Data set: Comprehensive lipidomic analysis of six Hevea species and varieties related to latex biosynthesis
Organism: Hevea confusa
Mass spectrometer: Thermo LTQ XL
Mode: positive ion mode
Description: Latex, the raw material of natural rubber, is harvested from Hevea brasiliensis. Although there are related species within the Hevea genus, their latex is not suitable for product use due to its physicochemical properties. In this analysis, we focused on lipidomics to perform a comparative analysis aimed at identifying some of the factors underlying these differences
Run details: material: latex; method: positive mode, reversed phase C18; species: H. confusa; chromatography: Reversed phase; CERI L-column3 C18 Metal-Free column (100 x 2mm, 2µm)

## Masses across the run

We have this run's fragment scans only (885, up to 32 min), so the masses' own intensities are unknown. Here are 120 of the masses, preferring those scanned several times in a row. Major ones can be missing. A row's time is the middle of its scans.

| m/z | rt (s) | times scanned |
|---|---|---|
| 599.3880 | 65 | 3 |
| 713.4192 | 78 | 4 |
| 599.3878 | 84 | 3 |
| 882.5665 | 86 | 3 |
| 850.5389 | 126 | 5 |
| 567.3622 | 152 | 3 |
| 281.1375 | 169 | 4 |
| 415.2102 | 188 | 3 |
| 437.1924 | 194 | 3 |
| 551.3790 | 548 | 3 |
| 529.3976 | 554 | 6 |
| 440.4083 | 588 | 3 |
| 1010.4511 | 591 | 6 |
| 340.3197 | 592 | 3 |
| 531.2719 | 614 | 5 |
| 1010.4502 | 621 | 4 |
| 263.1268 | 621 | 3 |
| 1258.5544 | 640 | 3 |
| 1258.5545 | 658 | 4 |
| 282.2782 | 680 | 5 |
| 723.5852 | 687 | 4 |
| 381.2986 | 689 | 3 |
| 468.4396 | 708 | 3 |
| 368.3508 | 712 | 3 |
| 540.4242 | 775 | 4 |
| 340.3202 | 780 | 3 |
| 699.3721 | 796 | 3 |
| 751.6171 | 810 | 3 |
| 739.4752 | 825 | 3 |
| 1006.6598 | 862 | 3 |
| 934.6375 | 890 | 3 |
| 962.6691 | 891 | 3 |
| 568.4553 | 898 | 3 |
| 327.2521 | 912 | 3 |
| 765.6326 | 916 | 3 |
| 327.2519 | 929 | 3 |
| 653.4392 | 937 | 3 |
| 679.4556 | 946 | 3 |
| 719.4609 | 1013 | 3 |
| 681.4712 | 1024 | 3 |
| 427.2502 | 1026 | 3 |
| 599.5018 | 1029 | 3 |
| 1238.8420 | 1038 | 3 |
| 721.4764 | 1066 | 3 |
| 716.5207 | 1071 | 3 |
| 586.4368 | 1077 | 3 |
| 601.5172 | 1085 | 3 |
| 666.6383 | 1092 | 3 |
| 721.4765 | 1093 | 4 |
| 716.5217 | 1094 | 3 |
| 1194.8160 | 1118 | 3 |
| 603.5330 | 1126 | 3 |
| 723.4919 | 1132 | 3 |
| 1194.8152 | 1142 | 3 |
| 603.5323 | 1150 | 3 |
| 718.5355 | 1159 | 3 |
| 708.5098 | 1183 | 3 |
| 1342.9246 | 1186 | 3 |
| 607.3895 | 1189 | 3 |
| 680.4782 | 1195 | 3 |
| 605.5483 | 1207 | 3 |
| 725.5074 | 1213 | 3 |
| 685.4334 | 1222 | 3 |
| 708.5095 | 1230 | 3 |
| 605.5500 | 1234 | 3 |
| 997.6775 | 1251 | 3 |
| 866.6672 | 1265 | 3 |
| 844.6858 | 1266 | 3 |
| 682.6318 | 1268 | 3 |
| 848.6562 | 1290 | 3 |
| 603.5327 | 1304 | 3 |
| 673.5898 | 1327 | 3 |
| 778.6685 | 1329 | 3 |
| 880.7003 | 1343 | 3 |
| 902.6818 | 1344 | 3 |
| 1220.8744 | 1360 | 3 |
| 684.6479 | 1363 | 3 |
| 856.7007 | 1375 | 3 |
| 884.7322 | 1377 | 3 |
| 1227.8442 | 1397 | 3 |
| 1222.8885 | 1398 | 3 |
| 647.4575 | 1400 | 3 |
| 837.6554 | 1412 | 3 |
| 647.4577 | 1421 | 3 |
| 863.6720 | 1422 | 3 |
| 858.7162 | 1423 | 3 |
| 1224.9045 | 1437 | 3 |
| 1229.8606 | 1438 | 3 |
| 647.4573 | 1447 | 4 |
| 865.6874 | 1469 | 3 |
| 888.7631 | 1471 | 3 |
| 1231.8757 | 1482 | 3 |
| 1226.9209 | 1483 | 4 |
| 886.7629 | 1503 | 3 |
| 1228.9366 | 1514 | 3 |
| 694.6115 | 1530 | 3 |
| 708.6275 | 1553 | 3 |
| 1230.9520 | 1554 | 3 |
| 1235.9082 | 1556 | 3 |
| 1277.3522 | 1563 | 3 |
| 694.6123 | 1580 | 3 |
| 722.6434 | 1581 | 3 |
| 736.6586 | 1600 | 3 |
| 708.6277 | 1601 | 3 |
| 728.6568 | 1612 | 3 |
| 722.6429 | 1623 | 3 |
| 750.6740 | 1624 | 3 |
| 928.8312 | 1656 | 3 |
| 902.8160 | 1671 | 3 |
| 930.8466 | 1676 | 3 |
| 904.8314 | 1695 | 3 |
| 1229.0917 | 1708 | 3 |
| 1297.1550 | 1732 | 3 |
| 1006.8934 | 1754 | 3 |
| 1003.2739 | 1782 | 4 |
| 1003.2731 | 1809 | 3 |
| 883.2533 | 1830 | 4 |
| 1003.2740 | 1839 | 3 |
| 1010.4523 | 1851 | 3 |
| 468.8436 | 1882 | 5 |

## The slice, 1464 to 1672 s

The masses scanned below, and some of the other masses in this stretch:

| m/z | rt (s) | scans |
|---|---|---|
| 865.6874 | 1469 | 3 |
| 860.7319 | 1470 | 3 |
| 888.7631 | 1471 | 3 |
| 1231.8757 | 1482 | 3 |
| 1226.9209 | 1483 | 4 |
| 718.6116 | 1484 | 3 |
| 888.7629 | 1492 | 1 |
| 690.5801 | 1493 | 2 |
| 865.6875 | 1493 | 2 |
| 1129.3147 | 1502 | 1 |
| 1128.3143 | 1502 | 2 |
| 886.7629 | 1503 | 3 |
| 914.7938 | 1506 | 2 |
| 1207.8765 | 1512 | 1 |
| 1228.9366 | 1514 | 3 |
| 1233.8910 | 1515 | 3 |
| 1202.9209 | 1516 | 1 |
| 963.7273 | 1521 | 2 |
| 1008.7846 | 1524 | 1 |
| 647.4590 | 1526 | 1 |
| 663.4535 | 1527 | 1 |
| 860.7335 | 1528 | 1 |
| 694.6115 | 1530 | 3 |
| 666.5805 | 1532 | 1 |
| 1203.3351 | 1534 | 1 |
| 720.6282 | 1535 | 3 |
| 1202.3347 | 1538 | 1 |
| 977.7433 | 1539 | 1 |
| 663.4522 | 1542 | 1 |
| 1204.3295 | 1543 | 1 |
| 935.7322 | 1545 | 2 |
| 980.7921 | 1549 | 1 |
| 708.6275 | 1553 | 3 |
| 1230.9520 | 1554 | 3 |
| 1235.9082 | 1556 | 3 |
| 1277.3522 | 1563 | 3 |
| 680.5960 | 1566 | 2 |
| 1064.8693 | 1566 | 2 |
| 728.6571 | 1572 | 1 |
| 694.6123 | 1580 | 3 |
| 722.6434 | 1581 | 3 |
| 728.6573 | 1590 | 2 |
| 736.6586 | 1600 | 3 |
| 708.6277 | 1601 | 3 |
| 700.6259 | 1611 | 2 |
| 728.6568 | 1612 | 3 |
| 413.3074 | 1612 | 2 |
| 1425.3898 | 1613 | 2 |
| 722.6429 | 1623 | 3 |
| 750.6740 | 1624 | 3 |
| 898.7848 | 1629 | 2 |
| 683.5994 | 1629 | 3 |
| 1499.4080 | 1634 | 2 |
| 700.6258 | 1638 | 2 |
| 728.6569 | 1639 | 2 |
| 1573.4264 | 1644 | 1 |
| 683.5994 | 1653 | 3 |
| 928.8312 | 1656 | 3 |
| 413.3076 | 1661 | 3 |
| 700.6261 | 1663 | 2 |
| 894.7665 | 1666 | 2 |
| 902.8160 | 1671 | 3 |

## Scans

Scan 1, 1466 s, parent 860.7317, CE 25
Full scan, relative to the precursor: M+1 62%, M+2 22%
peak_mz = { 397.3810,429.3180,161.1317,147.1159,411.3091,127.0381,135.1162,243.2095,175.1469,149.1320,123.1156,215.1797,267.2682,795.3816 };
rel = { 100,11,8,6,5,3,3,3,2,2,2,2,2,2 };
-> C53H94O7, [M+NH4]+: CCCCCCCCCCCCCCCCCC(=O)OCC1OC(OC2CCC3(C)C(=CCC4C3CCC3(C)C(C(C)CCC(CC)C(C)C)CCC43)C2)C(O)C(O)C1O or an isomer (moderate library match). The spectrum does not place double bonds or branches. (Lipids and lipid-like molecules / Steroids and steroid derivatives).
Peaks: m/z 135.1162 C10H15+ | m/z 147.1159 C11H15+ | m/z 161.1317 C12H17+ | m/z 175.1469 C13H19+ | m/z 243.2095 C18H27+ | m/z 397.3810 C29H49+ | m/z 411.3091 C24H43O5+ | m/z 429.3180 C24H45O6+

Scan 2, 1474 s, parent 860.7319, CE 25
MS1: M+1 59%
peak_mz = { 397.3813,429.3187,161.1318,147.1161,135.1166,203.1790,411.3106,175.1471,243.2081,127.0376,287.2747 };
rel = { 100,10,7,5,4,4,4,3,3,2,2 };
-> C53H94O7, [M+NH4]+: CCCCCCCCCCCCCCCCCC(=O)OCC1OC(OC2CCC3(C)C(=CCC4C3CCC3(C)C(C(C)CCC(CC)C(C)C)CCC43)C2)C(O)C(O)C1O or an isomer (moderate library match). Chain isomers are possible. Compound class: Lipids and lipid-like molecules / Steroids and steroid derivatives.
Peaks: m/z 135.1166 C10H15+ | m/z 147.1161 C11H15+ | m/z 161.1318 C12H17+ | m/z 175.1471 C13H19+ | m/z 203.1790 C15H23+ | m/z 397.3813 C29H49+ | m/z 429.3187 C24H45O6+

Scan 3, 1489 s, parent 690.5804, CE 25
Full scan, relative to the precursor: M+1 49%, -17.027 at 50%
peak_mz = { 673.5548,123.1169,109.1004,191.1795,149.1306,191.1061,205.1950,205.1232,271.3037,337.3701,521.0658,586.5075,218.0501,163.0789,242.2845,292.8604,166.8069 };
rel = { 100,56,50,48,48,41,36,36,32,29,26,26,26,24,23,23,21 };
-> Tentative composition C46H76NO3+. A better scan would help confirm this.

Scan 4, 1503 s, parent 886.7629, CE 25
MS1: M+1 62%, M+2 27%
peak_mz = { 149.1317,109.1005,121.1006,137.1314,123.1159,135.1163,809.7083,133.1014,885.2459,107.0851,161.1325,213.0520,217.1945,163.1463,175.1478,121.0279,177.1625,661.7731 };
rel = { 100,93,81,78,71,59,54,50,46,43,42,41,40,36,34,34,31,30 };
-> No confident match or formula.

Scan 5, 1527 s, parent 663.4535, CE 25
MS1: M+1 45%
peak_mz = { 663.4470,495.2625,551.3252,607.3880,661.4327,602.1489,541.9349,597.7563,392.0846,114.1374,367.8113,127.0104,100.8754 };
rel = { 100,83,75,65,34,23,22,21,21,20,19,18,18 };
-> Composition C42H64O4P+; not identified further.
Chance of each structure for C42H63O4P [M+H]+: Tris(2,4-di-tert-butylphenyl)phosphate, CC(C)(C)c1ccc(OP(=O)(Oc2ccc(C(C)(C)C)cc2C(C)(C)C)Oc2ccc(C(C)(C)C)cc2C(C)(C)C)c(C(C)(C)C)c1: 0.31 | not listed: 0.69
Peaks: m/z 495.2625 C30H40O4P+ | m/z 551.3252 C34H48O4P+ | m/z 607.3880 C38H56O4P+ (C4H8 lost) | m/z 663.4470 C42H64O4P+ (precursor)

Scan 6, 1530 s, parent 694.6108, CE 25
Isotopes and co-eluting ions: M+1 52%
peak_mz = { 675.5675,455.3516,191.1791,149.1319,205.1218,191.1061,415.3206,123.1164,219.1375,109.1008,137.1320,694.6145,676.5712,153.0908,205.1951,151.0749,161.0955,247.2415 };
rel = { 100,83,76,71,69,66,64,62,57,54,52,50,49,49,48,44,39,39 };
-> Tentative composition C46H80NO3+.
Peaks: m/z 109.1008 C8H13+ | m/z 123.1164 C9H15+ | m/z 137.1320 C10H17+ | m/z 149.1319 C11H17+ | m/z 151.0749 C9H11O2+ | m/z 153.0908 C9H13O2+ | m/z 161.0955 C11H13O+ | m/z 191.1061 C12H15O2+ | m/z 191.1791 C14H23+ | m/z 205.1218 C13H17O2+ | m/z 219.1375 C14H19O2+ | m/z 247.2415 C18H31+ | m/z 694.6145 C46H80NO3+ (precursor)

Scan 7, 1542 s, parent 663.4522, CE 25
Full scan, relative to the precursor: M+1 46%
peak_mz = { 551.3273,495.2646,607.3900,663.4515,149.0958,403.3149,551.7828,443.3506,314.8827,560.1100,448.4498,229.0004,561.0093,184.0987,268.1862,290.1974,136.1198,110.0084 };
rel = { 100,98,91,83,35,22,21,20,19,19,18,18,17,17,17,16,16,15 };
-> Likely Tris(2,4-di-tert-butylphenyl)phosphate, CC(C)(C)c1ccc(OP(=O)(Oc2ccc(C(C)(C)C)cc2C(C)(C)C)Oc2ccc(C(C)(C)C)cc2C(C)(C)C)c(C(C)(C)C)c1 or a close isomer (C42H63O4P, [M+H]+).

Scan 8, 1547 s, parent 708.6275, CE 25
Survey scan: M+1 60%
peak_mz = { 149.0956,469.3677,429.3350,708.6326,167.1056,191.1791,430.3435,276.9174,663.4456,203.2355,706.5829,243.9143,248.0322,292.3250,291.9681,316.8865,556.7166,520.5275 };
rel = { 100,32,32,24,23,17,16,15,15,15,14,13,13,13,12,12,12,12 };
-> Formula candidates: C47H82NO3+ 0.48.

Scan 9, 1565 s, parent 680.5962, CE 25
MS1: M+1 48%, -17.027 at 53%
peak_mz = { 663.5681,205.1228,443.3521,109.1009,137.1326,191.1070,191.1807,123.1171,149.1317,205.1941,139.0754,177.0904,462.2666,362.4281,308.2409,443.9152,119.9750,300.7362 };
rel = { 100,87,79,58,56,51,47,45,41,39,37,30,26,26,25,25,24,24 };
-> Tentative composition C45H78NO3+.

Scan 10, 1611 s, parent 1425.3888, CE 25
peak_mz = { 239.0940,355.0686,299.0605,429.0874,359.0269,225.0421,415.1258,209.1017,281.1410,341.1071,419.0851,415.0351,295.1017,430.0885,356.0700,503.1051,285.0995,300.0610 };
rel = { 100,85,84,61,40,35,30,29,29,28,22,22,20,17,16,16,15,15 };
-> Reads as siloxane background ion.

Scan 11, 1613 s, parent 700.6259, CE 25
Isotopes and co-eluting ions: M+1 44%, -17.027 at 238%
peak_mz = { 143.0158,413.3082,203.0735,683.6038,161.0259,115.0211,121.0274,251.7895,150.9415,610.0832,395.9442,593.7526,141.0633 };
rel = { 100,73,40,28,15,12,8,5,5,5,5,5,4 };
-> Tentative composition C42H86NO4S+. Another ion of the same compound would help confirm this.
Peaks: m/z 115.0211 C5H7OS+ | m/z 121.0274 C7H5O2+ | m/z 143.0158 C6H7O2S+ | m/z 161.0259 C6H9O3S+ | m/z 203.0735 C9H15O3S+

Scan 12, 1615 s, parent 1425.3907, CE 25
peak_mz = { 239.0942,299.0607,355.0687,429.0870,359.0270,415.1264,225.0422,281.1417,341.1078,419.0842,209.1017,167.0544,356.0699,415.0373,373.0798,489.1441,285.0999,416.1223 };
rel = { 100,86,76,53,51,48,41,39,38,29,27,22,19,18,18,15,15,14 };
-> Reads as siloxane background ion.

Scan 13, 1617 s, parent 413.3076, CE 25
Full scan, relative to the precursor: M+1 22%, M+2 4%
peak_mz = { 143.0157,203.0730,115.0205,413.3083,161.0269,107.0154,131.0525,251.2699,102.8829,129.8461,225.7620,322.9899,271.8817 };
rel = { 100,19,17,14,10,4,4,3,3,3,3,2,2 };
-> Tentative composition C24H45O3S+. May be an in-source fragment.
Peaks: m/z 107.0154 C3H7O2S+ | m/z 115.0205 C5H7OS+ | m/z 143.0157 C6H7O2S+ | m/z 203.0730 C9H15O3S+ | m/z 413.3083 C24H45O3S+ (precursor)

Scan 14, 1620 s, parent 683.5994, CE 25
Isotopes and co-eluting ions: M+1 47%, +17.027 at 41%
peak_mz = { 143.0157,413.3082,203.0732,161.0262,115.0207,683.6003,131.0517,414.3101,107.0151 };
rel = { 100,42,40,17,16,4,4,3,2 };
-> Tentatively octadecyl 3-(3-octadecoxy-3-oxopropyl)sulfanylpropanoate, CCCCCCCCCCCCCCCCCCOC(=O)CCSCCC(=O)OCCCCCCCCCCCCCCCCCC or a related isomer (C42H82O4S, [M+H]+).
Peaks: m/z 115.0207 C5H7OS+ | m/z 143.0157 C6H7O2S+ | m/z 161.0262 C6H9O3S+ | m/z 203.0732 C9H15O3S+ | m/z 683.6003 C42H83O4S+ (precursor)

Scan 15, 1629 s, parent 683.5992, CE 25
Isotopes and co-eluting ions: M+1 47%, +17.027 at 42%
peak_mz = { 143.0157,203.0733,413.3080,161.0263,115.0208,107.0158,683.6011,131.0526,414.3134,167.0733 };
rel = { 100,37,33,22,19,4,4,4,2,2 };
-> Tentatively octadecyl 3-(3-octadecoxy-3-oxopropyl)sulfanylpropanoate, CCCCCCCCCCCCCCCCCCOC(=O)CCSCCC(=O)OCCCCCCCCCCCCCCCCCC or a related isomer (C42H82O4S, [M+H]+).
Peaks: m/z 107.0158 C3H7O2S+ | m/z 115.0208 C5H7OS+ | m/z 143.0157 C6H7O2S+ | m/z 161.0263 C6H9O3S+ | m/z 203.0733 C9H15O3S+ | m/z 683.6011 C42H83O4S+ (precursor)

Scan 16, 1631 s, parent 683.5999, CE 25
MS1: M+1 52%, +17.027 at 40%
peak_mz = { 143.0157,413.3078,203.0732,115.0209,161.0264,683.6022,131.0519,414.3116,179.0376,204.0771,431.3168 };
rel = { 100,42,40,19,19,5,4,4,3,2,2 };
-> Tentatively octadecyl 3-(3-octadecoxy-3-oxopropyl)sulfanylpropanoate, CCCCCCCCCCCCCCCCCCOC(=O)CCSCCC(=O)OCCCCCCCCCCCCCCCCCC or a related isomer (C42H82O4S, [M+H]+).
Peaks: m/z 115.0209 C5H7OS+ | m/z 143.0157 C6H7O2S+ | m/z 161.0264 C6H9O3S+ | m/z 203.0732 C9H15O3S+ | m/z 683.6022 C42H83O4S+ (precursor)

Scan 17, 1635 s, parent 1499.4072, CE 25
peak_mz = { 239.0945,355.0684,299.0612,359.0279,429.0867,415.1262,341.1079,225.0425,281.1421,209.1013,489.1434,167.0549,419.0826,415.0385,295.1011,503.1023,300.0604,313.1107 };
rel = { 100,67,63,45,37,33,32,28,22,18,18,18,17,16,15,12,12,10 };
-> Reads as siloxane background ion.

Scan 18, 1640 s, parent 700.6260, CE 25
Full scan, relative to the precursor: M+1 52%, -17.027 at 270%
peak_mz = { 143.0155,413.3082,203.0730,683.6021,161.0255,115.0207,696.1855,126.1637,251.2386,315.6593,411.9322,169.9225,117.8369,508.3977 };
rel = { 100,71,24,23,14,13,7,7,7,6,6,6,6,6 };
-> Tentative composition C42H86NO4S+. Another ion of the same compound would help confirm this.
Peaks: m/z 115.0207 C5H7OS+ | m/z 143.0155 C6H7O2S+ | m/z 161.0255 C6H9O3S+ | m/z 203.0730 C9H15O3S+

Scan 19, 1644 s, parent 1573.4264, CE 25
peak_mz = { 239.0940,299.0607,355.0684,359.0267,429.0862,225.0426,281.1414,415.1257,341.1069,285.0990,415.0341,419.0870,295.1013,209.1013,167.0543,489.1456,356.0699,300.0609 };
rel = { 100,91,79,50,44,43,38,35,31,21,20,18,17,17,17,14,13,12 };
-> Reads as siloxane background ion.

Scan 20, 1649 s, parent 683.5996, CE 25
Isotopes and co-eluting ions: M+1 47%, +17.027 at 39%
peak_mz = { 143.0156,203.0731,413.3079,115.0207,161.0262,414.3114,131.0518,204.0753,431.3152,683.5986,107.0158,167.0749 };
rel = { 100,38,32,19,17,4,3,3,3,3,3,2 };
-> Tentatively octadecyl 3-(3-octadecoxy-3-oxopropyl)sulfanylpropanoate, CCCCCCCCCCCCCCCCCCOC(=O)CCSCCC(=O)OCCCCCCCCCCCCCCCCCC or a related isomer (C42H82O4S, [M+H]+).
Peaks: m/z 115.0207 C5H7OS+ | m/z 143.0156 C6H7O2S+ | m/z 161.0262 C6H9O3S+ | m/z 203.0731 C9H15O3S+ | m/z 683.5986 C42H83O4S+ (precursor)

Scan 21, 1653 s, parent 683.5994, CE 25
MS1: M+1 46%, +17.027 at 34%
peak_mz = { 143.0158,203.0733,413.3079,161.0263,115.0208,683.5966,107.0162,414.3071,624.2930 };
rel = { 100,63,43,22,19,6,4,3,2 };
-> Tentatively octadecyl 3-(3-octadecoxy-3-oxopropyl)sulfanylpropanoate, CCCCCCCCCCCCCCCCCCOC(=O)CCSCCC(=O)OCCCCCCCCCCCCCCCCCC or a related isomer (C42H82O4S, [M+H]+).
Peaks: m/z 115.0208 C5H7OS+ | m/z 143.0158 C6H7O2S+ | m/z 161.0263 C6H9O3S+ | m/z 203.0733 C9H15O3S+ | m/z 683.5966 C42H83O4S+ (precursor)

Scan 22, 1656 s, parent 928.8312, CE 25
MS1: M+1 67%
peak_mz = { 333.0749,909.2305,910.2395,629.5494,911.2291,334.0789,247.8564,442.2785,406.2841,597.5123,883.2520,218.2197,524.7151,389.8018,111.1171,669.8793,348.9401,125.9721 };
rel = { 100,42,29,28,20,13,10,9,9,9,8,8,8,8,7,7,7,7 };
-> Tentative composition C59H110NO6+.

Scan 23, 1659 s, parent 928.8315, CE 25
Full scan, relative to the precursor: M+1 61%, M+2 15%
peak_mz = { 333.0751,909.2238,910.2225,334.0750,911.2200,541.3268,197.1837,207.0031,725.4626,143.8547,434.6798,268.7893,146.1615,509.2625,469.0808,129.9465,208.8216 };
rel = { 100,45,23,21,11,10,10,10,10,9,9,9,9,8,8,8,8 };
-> Composition C59H110NO6+; not identified further. A better scan would help confirm this.

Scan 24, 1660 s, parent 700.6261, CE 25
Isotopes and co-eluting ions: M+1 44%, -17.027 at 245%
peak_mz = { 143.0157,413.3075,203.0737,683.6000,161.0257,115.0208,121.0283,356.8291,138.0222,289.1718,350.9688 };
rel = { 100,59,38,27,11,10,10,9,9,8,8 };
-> Tentative composition C42H86NO4S+. Another ion of the same compound would help confirm this.

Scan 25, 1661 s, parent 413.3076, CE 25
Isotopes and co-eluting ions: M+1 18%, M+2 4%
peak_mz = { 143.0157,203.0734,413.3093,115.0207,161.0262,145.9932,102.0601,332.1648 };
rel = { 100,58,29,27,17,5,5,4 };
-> Tentative composition C24H45O3S+. May be an in-source fragment.
Peaks: m/z 115.0207 C5H7OS+ | m/z 143.0157 C6H7O2S+ | m/z 161.0262 C6H9O3S+ | m/z 203.0734 C9H15O3S+ | m/z 413.3093 C24H45O3S+ (precursor)

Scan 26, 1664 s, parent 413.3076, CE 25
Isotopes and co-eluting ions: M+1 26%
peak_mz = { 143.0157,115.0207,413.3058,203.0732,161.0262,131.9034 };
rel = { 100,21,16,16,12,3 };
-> Tentative composition C24H45O3S+. May be an in-source fragment.
Peaks: m/z 115.0207 C5H7OS+ | m/z 143.0157 C6H7O2S+ | m/z 161.0262 C6H9O3S+ | m/z 203.0732 C9H15O3S+ | m/z 413.3058 C24H45O3S+ (precursor)

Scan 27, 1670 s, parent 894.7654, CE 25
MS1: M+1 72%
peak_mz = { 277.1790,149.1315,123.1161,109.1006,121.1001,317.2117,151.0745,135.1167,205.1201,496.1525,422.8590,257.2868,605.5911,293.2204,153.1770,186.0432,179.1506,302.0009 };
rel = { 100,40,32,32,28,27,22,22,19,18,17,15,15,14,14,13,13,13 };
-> No confident match or formula.

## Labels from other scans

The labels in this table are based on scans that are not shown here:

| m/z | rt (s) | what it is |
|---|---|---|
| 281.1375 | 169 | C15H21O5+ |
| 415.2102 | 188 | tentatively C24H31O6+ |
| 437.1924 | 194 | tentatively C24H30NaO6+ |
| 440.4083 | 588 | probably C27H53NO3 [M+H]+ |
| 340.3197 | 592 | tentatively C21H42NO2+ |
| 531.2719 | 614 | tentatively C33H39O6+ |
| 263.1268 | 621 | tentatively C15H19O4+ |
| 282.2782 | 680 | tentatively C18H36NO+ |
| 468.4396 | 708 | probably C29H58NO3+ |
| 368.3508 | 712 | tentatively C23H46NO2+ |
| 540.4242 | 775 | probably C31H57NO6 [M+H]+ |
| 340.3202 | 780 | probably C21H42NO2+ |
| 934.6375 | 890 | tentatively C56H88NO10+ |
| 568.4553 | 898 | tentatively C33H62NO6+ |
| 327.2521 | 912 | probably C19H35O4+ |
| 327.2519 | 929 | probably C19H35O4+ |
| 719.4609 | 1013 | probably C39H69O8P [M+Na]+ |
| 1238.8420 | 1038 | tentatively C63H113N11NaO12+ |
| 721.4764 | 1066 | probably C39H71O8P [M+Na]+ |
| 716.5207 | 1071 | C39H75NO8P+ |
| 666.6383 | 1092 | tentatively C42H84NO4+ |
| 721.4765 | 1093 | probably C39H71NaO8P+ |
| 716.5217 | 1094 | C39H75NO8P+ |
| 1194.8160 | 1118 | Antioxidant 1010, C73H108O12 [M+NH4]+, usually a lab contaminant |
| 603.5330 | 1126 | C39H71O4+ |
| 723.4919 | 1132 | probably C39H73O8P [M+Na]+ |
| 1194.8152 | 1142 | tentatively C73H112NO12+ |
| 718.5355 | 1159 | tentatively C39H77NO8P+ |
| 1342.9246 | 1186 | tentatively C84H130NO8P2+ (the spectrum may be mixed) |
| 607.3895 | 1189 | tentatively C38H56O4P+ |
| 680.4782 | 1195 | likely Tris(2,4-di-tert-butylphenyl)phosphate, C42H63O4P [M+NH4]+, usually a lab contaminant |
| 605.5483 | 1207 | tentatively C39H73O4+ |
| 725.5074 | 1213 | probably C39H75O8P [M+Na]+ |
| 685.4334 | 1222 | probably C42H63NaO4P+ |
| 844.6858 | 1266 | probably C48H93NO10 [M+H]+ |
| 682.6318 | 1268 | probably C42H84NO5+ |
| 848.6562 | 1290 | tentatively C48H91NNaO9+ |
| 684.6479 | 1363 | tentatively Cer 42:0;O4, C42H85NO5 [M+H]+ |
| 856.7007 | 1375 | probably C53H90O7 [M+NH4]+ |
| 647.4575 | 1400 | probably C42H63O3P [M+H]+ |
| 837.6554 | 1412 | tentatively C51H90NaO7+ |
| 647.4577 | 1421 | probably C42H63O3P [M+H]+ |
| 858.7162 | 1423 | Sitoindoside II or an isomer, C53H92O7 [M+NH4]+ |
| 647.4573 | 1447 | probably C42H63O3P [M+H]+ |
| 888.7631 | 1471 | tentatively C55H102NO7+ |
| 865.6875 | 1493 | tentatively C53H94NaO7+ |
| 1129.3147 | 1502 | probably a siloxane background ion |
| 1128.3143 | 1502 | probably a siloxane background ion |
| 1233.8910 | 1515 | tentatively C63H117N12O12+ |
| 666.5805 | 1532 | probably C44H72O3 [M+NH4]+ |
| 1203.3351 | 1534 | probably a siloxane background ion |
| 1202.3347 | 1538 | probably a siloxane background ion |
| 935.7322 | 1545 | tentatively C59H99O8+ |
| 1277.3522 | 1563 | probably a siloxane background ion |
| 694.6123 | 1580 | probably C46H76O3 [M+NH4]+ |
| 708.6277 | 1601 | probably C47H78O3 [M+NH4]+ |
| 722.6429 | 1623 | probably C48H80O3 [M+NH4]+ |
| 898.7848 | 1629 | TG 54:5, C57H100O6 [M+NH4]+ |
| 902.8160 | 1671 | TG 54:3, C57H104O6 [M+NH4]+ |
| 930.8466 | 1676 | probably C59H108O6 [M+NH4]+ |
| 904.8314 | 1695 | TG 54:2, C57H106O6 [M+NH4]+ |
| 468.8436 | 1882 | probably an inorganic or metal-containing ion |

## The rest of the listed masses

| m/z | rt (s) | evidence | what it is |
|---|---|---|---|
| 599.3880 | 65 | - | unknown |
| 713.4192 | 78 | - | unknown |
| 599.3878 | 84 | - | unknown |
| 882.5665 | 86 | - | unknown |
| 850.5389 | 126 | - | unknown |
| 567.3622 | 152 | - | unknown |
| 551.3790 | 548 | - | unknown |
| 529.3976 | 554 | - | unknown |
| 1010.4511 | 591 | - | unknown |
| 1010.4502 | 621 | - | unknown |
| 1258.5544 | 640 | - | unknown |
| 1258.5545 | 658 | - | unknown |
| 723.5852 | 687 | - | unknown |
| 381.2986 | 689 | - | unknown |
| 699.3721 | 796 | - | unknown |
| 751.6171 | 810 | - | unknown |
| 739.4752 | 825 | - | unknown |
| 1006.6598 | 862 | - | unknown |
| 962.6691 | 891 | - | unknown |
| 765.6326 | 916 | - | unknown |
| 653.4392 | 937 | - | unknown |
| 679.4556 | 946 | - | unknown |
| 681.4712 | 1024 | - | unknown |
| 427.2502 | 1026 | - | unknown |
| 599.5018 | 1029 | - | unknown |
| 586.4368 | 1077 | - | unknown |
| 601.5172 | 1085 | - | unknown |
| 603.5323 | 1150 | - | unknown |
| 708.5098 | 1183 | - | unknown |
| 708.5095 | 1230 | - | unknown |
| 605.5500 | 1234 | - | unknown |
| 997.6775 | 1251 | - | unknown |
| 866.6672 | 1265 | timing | probably [M+Na]+ of the molecule that gives 844.6858 (C48H93NO10) |
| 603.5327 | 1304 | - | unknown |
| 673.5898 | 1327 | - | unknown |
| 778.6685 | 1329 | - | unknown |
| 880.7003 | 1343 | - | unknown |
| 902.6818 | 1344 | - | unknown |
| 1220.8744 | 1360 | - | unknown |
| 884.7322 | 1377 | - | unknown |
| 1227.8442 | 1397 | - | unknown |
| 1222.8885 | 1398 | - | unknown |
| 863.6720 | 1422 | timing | probably [M+Na]+ of the molecule that gives 858.7162 (Sitoindoside II or an isomer) |
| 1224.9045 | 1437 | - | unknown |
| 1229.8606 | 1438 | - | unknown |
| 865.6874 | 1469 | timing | probably [M+Na]+ of the molecule that gives 860.7319 (C53H94O7) |
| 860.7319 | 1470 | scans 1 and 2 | tentatively CCCCCCCCCCCCCCCCCC(=O)OCC1OC(OC2CCC3(C)C(=CCC4C3CCC3(C)C(C(C)CCC(CC)C(C)C)CCC43)C2)C(O)C(O)C1O or an isomer, C53H94O7 [M+NH4]+ |
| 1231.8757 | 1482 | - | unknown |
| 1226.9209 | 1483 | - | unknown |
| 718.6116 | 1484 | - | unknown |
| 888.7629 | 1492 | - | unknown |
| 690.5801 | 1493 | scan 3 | tentatively C46H76NO3+ |
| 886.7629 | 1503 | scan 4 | unknown |
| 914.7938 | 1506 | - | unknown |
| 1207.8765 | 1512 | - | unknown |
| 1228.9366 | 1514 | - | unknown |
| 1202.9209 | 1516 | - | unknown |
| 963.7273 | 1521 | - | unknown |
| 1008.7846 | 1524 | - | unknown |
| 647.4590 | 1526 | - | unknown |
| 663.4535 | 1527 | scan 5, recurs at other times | C42H64O4P+ (perhaps background, or a peak's tail) |
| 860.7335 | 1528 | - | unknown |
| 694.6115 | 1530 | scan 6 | tentatively C46H80NO3+ |
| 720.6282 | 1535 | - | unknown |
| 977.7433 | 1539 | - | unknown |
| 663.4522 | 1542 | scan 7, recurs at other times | likely Tris(2,4-di-tert-butylphenyl)phosphate or an isomer, C42H63O4P [M+H]+, usually a lab contaminant (perhaps background, or a peak's tail) |
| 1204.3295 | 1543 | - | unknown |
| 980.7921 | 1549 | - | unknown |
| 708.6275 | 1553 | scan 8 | unknown |
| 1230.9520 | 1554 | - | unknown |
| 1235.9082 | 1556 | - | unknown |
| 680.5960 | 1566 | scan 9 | tentatively C45H78NO3+ |
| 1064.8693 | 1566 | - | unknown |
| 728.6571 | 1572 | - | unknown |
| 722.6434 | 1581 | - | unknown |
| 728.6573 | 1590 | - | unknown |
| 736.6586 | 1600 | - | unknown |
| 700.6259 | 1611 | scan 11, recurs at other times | tentatively C42H86NO4S+ (perhaps background, or a peak's tail) |
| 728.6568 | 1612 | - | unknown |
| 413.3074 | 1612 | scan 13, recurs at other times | tentatively C24H45O3S+ (perhaps background, or a peak's tail) |
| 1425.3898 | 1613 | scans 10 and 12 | probably a siloxane background ion |
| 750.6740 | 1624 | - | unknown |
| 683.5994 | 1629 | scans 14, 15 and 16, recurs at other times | tentatively octadecyl 3-(3-octadecoxy-3-oxopropyl)sulfanylpropanoate or an isomer, C42H82O4S [M+H]+, usually a lab contaminant (perhaps background, or a peak's tail) |
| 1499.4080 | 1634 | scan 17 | probably a siloxane background ion |
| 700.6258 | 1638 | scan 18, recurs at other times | tentatively C42H86NO4S+ (perhaps background, or a peak's tail) |
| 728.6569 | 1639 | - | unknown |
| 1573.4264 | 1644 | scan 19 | probably a siloxane background ion |
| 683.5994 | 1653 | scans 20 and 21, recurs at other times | tentatively octadecyl 3-(3-octadecoxy-3-oxopropyl)sulfanylpropanoate or an isomer, C42H82O4S [M+H]+, usually a lab contaminant (perhaps background, or a peak's tail) |
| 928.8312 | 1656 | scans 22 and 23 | tentatively C59H110NO6+ |
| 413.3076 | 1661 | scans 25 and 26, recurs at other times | tentatively C24H45O3S+ (perhaps background, or a peak's tail) |
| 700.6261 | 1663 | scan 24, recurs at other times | tentatively C42H86NO4S+ (perhaps background, or a peak's tail) |
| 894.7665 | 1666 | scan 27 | unknown |
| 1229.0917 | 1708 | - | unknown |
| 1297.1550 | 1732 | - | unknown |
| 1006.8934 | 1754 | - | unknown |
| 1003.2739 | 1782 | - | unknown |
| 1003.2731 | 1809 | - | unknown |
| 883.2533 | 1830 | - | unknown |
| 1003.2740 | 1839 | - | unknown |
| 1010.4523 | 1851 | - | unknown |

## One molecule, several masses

- At 1266 s, 2 masses probably come from one molecule, C48H93NO10: 844.6858 [M+H]+ and 866.6672 [M+Na]+.
- At 1423 s, 2 masses probably come from one molecule, Sitoindoside II or an isomer (C53H92O7): 858.7162 [M+NH4]+ and 863.6720 [M+Na]+.
- At 1470 s, 2 masses probably come from one molecule, tentatively CCCCCCCCCCCCCCCCCC(=O)OCC1OC(OC2CCC3(C)C(=CCC4C3CCC3(C)C(C(C)CCC(CC)C(C)C)CCC43)C2)C(O)C(O)C1O or an isomer (C53H94O7): 860.7319 [M+NH4]+ and 865.6874 [M+Na]+.